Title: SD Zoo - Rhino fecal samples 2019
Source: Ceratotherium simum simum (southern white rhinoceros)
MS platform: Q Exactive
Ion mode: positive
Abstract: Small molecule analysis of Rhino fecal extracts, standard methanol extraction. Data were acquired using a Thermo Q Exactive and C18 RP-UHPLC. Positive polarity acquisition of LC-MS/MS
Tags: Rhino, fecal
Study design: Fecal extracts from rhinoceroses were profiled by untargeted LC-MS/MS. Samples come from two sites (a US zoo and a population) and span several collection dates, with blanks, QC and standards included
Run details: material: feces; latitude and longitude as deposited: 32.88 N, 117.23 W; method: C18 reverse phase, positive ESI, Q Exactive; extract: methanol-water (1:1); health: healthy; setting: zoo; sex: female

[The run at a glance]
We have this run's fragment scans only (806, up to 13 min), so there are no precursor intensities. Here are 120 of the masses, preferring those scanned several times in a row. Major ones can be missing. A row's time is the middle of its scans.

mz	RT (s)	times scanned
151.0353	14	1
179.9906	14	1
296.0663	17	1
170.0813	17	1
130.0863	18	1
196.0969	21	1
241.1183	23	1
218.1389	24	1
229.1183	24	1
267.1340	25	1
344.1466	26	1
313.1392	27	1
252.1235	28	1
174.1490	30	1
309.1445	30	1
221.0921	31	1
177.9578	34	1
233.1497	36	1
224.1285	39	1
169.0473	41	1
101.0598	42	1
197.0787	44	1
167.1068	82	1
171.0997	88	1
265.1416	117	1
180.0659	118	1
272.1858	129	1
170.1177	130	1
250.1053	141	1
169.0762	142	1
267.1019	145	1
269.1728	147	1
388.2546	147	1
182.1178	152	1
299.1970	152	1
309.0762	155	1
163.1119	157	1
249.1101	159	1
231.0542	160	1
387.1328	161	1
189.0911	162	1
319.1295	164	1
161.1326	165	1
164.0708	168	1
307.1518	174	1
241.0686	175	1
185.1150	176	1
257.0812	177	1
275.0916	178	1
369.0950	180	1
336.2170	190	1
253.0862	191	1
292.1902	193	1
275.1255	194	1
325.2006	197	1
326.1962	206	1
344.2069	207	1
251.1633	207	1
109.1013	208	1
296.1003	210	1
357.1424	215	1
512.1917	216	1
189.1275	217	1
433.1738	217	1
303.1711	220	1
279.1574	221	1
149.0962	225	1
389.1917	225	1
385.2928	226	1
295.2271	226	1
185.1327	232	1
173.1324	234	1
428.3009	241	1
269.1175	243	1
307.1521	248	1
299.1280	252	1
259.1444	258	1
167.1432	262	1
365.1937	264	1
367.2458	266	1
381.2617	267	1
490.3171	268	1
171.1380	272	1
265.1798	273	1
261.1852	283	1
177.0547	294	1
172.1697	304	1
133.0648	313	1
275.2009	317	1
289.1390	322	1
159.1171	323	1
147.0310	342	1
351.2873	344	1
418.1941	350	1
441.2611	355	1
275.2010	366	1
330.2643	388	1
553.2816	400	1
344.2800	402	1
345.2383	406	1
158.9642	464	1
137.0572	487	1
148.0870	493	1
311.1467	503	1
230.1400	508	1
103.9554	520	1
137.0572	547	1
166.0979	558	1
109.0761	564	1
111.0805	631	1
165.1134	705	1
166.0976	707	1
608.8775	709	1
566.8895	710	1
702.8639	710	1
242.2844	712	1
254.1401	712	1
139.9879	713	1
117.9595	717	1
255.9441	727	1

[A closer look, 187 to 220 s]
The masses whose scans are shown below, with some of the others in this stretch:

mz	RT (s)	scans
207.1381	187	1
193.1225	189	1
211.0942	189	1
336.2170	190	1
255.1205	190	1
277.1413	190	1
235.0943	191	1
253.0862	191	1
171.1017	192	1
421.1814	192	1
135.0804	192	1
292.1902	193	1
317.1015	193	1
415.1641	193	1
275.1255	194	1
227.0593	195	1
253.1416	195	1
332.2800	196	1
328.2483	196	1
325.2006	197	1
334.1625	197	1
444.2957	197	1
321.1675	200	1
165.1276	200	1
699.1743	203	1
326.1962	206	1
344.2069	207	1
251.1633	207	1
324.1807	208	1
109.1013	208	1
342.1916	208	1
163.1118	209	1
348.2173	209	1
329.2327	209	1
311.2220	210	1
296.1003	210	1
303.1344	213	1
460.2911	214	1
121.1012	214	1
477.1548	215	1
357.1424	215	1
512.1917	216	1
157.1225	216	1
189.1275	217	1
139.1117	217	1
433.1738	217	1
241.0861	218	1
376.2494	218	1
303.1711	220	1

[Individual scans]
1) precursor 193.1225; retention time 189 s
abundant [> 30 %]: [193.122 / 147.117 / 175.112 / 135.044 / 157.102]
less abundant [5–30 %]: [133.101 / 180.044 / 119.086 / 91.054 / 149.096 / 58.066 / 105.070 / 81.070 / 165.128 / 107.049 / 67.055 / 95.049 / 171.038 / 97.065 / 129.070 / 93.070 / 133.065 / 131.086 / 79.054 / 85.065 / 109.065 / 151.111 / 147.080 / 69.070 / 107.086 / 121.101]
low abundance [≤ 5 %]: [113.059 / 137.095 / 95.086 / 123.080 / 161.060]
Composition C12H17O2+; not identified further.
Assigned peaks:
193.122 precursor
175.112 C12H15O+ loss of H2O
165.128 C11H17O+ loss of CO
157.102 C12H13+ loss of 2 H2O
151.111 C10H15O+ loss of C2H2O
149.096 C10H13O+ loss of C2H4O
147.117 C11H15+ loss of CH2O2
147.080 C10H11O+ loss of C2H6O
135.044 C8H7O2+ loss of C4H10
133.101 C10H13+ loss of C2H4O2
133.065 C9H9O+ loss of C3H8O
131.086 C10H11+ loss of C2H6O2
129.070 C10H9+
123.080 C8H11O+ loss of C4H6O
121.101 C9H13+ loss of C3H4O2
119.086 C9H11+ loss of C3H6O2
113.059 C6H9O2+ loss of C6H8
109.065 C7H9O+ loss of C5H8O
107.086 C8H11+ loss of C4H6O2
107.049 C7H7O+ loss of C5H10O
105.070 C8H9+ loss of C4H8O2
97.065 C6H9O+ loss of C6H8O
95.086 C7H11+ loss of C5H6O2
95.049 C6H7O+ loss of C6H10O
93.070 C7H9+
91.054 C7H7+
85.065 C5H9O+
81.070 C6H9+
79.054 C6H7+
69.070 C5H9+
67.055 C5H7+

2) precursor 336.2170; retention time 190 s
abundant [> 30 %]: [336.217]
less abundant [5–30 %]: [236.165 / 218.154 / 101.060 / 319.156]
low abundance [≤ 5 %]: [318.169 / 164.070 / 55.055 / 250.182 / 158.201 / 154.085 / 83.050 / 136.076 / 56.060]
Composition C19H30NO4+; not identified further.
Assigned peaks:
336.217 precursor
236.165 C14H22NO2+
218.154 C14H20NO+
164.070 C9H10NO2+
136.076 C8H10NO+
101.060 C5H9O2+
83.050 C5H7O+
55.055 C4H7+

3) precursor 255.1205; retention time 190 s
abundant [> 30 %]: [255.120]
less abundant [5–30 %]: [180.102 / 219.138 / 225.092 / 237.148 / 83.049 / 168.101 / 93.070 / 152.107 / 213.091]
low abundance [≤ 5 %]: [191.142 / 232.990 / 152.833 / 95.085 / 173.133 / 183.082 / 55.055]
Ion formula probably C11H20NaO5+. Another ion of the same compound would help confirm this.

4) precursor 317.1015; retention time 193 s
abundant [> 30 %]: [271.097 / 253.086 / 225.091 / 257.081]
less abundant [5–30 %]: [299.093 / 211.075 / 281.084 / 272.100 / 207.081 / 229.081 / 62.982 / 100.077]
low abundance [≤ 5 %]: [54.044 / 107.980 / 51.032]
Likely formula C17H16O6 ([M+H]+, ion C17H17O6+).
Chance of each structure for C17H16O6 [M+H]+:
O=C(O)Cc1cc(Cc2ccc(O)c(CC(=O)O)c2)ccc1O (0.10)
CC1(C)OC(CC(=O)O)CC2=C1C(=O)c1c(O)cccc1C2=O (0.06)
other (0.84)
Assigned peaks:
299.093 C17H15O5+ loss of H2O
271.097 C16H15O4+ loss of CH2O2
257.081 C15H13O4+ loss of C2H4O2
253.086 C16H13O3+ loss of CH2O2 + H2O
225.091 C15H13O2+ loss of C2H4O4
211.075 C14H11O2+
207.081 C15H11O+

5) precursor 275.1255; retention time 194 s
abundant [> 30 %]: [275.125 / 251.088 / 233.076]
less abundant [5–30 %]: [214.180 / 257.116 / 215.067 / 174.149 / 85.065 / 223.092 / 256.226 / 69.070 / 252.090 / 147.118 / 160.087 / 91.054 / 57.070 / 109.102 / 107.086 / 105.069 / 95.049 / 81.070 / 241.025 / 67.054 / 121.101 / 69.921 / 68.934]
Ion formula probably C14H20NaO4+.

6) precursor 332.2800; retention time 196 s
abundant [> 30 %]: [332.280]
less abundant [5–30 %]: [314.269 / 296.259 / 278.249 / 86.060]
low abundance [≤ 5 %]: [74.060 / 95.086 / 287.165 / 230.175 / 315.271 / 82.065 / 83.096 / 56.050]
Likely formula C18H37NO4 ([M+H]+, ion C18H38NO4+).
Assigned peaks:
332.280 precursor
314.269 C18H36NO3+ loss of H2O
296.259 C18H34NO2+ loss of 2 H2O
278.249 C18H32NO+ loss of 3 H2O
230.175 C12H24NO3+
95.086 C7H11+
86.060 C4H8NO+
82.065 C5H8N+
74.060 C3H8NO+
56.050 C3H6N+

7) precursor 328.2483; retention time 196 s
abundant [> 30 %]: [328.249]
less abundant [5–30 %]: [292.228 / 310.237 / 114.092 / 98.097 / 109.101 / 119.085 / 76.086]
Composition C18H34NO4+; not identified further.
Assigned peaks:
328.249 precursor
310.237 C18H32NO3+ loss of H2O
292.228 C18H30NO2+ loss of 2 H2O
119.085 C9H11+
114.092 C6H12NO+
109.101 C8H13+
98.097 C6H12N+

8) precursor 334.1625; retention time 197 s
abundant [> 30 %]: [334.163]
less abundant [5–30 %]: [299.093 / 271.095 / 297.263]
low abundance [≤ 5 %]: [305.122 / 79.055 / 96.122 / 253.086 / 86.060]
Composition C16H25NNaO5+; not identified further. Another ion of the same compound would help confirm this.

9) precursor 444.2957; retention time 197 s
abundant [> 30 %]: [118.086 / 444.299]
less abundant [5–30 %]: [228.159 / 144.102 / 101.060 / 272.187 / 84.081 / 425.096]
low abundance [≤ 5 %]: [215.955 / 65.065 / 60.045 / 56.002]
Formula candidates: C23H42NO7+, score 0.62. If C23H42NO7+: fragments: 228.159 C12H22NO3+, 101.060 C5H9O2+. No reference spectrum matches.

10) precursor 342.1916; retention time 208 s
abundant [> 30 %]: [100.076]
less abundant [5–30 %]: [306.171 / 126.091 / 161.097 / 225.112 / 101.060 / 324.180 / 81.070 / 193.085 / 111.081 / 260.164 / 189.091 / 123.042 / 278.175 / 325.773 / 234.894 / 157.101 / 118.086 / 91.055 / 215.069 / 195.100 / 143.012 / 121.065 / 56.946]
Composition C17H28NO6+; not identified further. Class: Carboxylic acids and derivatives.
Assigned peaks:
324.180 C17H26NO5+ loss of H2O
306.171 C17H24NO4+ loss of 2 H2O
278.175 C16H24NO3+ loss of CH2O2 + H2O
260.164 C16H22NO2+
225.112 C12H17O4+
161.097 C11H13O+
157.101 C12H13+
126.091 C7H12NO+
121.065 C8H9O+
118.086 C5H12NO2+
111.081 C7H11O+
101.060 C5H9O2+
100.076 C5H10NO+
91.055 C7H7+
81.070 C6H9+

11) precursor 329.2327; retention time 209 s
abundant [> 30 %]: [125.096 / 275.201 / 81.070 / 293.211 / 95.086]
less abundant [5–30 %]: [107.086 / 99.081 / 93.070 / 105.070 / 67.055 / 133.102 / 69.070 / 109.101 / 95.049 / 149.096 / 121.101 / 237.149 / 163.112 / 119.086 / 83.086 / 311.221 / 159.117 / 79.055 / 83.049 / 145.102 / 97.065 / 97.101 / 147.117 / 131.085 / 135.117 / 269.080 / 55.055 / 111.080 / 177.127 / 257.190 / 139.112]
Composition C18H33O5+; not identified further.
Assigned peaks:
311.221 C18H31O4+ loss of H2O
293.211 C18H29O3+ loss of 2 H2O
275.201 C18H27O2+ loss of 3 H2O
257.190 C18H25O+
177.127 C12H17O+
163.112 C11H15O+
159.117 C12H15+
149.096 C10H13O+
147.117 C11H15+
145.102 C11H13+
139.112 C9H15O+
135.117 C10H15+
133.102 C10H13+
131.085 C10H11+
125.096 C8H13O+
121.101 C9H13+
119.086 C9H11+
111.080 C7H11O+
109.101 C8H13+
107.086 C8H11+
105.070 C8H9+
99.081 C6H11O+
97.101 C7H13+
97.065 C6H9O+
95.086 C7H11+
95.049 C6H7O+
93.070 C7H9+
83.086 C6H11+
83.049 C5H7O+
81.070 C6H9+
79.055 C6H7+
69.070 C5H9+
67.055 C5H7+
55.055 C4H7+

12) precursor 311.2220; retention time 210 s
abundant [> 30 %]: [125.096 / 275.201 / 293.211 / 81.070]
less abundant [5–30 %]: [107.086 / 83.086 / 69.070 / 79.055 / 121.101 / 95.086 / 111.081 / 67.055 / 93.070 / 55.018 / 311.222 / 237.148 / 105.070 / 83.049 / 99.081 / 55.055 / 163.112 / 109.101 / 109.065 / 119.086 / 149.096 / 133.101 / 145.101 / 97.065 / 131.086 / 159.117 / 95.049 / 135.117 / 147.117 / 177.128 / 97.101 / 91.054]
Composition C18H31O4+; not identified further. Class: Fatty Acyls.
Assigned peaks:
311.222 precursor
293.211 C18H29O3+ loss of H2O
275.201 C18H27O2+ loss of 2 H2O
237.148 C14H21O3+ loss of C4H10O
177.128 C12H17O+
163.112 C11H15O+
159.117 C12H15+
149.096 C10H13O+
147.117 C11H15+
145.101 C11H13+
135.117 C10H15+
133.101 C10H13+
131.086 C10H11+
125.096 C8H13O+
121.101 C9H13+
119.086 C9H11+
111.081 C7H11O+
109.101 C8H13+
109.065 C7H9O+
107.086 C8H11+
105.070 C8H9+
99.081 C6H11O+
97.101 C7H13+
97.065 C6H9O+
95.086 C7H11+
95.049 C6H7O+
93.070 C7H9+
91.054 C7H7+
83.086 C6H11+
83.049 C5H7O+
81.070 C6H9+
79.055 C6H7+
69.070 C5H9+
67.055 C5H7+
55.055 C4H7+
55.018 C3H3O+

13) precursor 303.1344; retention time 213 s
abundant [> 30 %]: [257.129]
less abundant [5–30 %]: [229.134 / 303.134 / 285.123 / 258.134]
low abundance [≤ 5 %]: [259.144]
Likely formula C16H18N2O4 ([M+H]+, ion C16H19N2O4+).
Chance of each structure for C16H18N2O4 [M+H]+:
C=CC1=C(C)C(=CC2=C(C)C(CCC(=O)O)C(=O)N2)NC1=O (0.10)
CCC1=C(C)C(=O)NC1=CC1=NC(=O)C(CCC(=O)O)=C1C (in silico) (0.07)
other (0.83)
Assigned peaks:
303.134 precursor
285.123 C16H17N2O3+ loss of H2O
257.129 C15H17N2O2+ loss of CH2O2
229.134 C14H17N2O+ loss of C2H2O3

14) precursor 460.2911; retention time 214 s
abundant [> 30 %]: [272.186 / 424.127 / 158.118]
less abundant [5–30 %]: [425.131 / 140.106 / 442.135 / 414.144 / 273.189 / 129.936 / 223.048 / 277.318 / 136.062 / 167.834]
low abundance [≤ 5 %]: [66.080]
Small ions: 158.118 C8H16NO2+, 136.062 C5H6N5+. Formula: undetermined. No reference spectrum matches.

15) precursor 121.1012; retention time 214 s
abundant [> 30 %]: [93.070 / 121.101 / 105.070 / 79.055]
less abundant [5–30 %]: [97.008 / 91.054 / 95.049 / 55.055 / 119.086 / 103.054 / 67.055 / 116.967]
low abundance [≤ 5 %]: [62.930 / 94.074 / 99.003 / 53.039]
Composition C9H13+; not identified further. May be an in-source fragment.
Assigned peaks:
121.101 precursor
105.070 C8H9+ loss of CH4
93.070 C7H9+ loss of C2H4
91.054 C7H7+ loss of C2H6
79.055 C6H7+ loss of C3H6
67.055 C5H7+ loss of C4H6
55.055 C4H7+ loss of C5H6

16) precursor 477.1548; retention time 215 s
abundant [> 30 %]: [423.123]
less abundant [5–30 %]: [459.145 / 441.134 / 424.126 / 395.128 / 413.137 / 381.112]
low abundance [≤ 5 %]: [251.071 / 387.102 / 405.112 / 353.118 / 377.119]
Likely formula C27H24O8 ([M+H]+, ion C27H25O8+).
Assigned peaks:
459.145 C27H23O7+ loss of H2O
441.134 C27H21O6+ loss of 2 H2O
423.123 C27H19O5+ loss of 3 H2O
395.128 C26H19O4+
381.112 C25H17O4+
251.071 C16H11O3+

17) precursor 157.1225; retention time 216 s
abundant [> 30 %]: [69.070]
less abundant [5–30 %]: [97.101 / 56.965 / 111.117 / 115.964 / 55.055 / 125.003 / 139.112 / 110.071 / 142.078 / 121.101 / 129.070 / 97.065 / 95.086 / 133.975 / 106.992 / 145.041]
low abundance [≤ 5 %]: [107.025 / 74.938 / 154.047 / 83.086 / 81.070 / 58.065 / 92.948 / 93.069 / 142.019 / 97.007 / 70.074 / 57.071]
Likely formula C9H16O2 ([M+H]+, ion C9H17O2+).
Assigned peaks:
139.112 C9H15O+ loss of H2O
121.101 C9H13+ loss of 2 H2O
111.117 C8H15+ loss of CH2O2
97.101 C7H13+ loss of C2H4O2
97.065 C6H9O+ loss of C3H8O
95.086 C7H11+ loss of C2H6O2
83.086 C6H11+ loss of C3H6O2
69.070 C5H9+ loss of C4H8O2
55.055 C4H7+

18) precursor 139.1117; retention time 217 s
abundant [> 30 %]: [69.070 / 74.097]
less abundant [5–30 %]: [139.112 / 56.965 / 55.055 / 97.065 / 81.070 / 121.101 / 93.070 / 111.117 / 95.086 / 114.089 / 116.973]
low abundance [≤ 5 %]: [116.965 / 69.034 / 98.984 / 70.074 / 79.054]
Appears at about the same time as scan 17, and together they fit one molecule, C9H16O2, as [M+H]+ there and [M+H-H2O]+ here. That would make the ion C9H15O+.
Chance of each structure:
Trans,cis-2,6-Nonadienal, CCC=CCCC=CC=O as [M+H]+ (0.05)
4-Hydroxynonenal, CCCCCC(O)C=CC=O as [M+H-H2O]+ (0.05)
2-prop-2-enylcyclohexan-1-one, C=CCC1CCCCC1=O as [M+H]+ (0.03)
other (0.87)
Assigned peaks:
139.112 precursor
121.101 C9H13+ loss of H2O
111.117 C8H15+ loss of CO
97.065 C6H9O+ loss of C3H6
95.086 C7H11+ loss of C2H4O
93.070 C7H9+ loss of C2H6O
81.070 C6H9+ loss of C3H6O
69.070 C5H9+ loss of C4H6O
55.055 C4H7+ loss of C5H8O

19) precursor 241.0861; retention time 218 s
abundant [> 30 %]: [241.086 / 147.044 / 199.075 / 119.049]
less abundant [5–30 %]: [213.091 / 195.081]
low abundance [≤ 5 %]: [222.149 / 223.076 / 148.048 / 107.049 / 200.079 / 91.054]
Likely formula C15H12O3 ([M+H]+, ion C15H13O3+).
Chance of each structure for C15H12O3 [M+H]+:
2,3-bis(4-hydroxyphenyl)prop-2-enal, O=CC(=Cc1ccc(O)cc1)c1ccc(O)cc1 (0.06)
3,3-bis(4-hydroxyphenyl)prop-2-enal, O=CC=C(c1ccc(O)cc1)c1ccc(O)cc1 (0.03)
3-(4-hydroxyphenyl)-1H-isochromen-7-ol, Oc1ccc(C2=Cc3ccc(O)cc3CO2)cc1 (0.03)
other (0.88)
Assigned peaks:
241.086 precursor
223.076 C15H11O2+ loss of H2O
213.091 C14H13O2+ loss of CO
199.075 C13H11O2+ loss of C2H2O
195.081 C14H11O+ loss of CH2O2
147.044 C9H7O2+ loss of C6H6O
119.049 C8H7O+

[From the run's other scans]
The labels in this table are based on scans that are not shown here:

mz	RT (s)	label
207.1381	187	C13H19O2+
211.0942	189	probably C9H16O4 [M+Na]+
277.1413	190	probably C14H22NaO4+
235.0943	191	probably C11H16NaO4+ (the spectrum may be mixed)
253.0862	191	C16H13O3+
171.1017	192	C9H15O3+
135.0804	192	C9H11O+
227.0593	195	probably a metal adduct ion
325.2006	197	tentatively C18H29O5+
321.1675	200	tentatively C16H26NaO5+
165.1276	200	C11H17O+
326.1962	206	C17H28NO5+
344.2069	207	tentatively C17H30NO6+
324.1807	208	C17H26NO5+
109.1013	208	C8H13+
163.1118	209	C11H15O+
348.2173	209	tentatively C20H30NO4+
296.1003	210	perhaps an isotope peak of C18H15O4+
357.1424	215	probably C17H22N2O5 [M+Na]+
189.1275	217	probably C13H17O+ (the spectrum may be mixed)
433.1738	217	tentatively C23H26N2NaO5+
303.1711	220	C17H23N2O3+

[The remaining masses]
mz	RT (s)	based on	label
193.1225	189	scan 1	C12H17O2+
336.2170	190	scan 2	C19H30NO4+
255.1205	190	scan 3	tentatively C11H20NaO5+
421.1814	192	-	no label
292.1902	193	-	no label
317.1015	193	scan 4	probably C17H16O6 [M+H]+
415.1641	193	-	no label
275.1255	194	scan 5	tentatively C14H20NaO4+
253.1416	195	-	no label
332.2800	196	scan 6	probably C18H37NO4 [M+H]+
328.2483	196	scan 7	C18H34NO4+
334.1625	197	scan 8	probably C16H25NNaO5+
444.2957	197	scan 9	no label
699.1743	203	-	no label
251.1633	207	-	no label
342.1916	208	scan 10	C17H28NO6+
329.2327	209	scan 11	C18H33O5+
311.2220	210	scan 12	C18H31O4+
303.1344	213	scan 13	probably C16H18N2O4 [M+H]+
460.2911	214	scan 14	no label
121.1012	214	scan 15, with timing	probably [M+H-2H2O]+ of the molecule that gives 157.1225 (C9H16O2)
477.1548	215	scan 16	probably C27H24O8 [M+H]+
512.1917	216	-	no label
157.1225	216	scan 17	probably C9H16O2 [M+H]+
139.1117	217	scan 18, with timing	probably [M+H-H2O]+ of the molecule that gives 157.1225 (C9H16O2)
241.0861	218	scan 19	probably C15H12O3 [M+H]+
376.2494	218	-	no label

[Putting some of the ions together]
- At 216 s, 3 masses probably come from one molecule, C9H16O2: 157.1225 [M+H]+, 139.1117 [M+H-H2O]+ and 121.1012 [M+H-2H2O]+.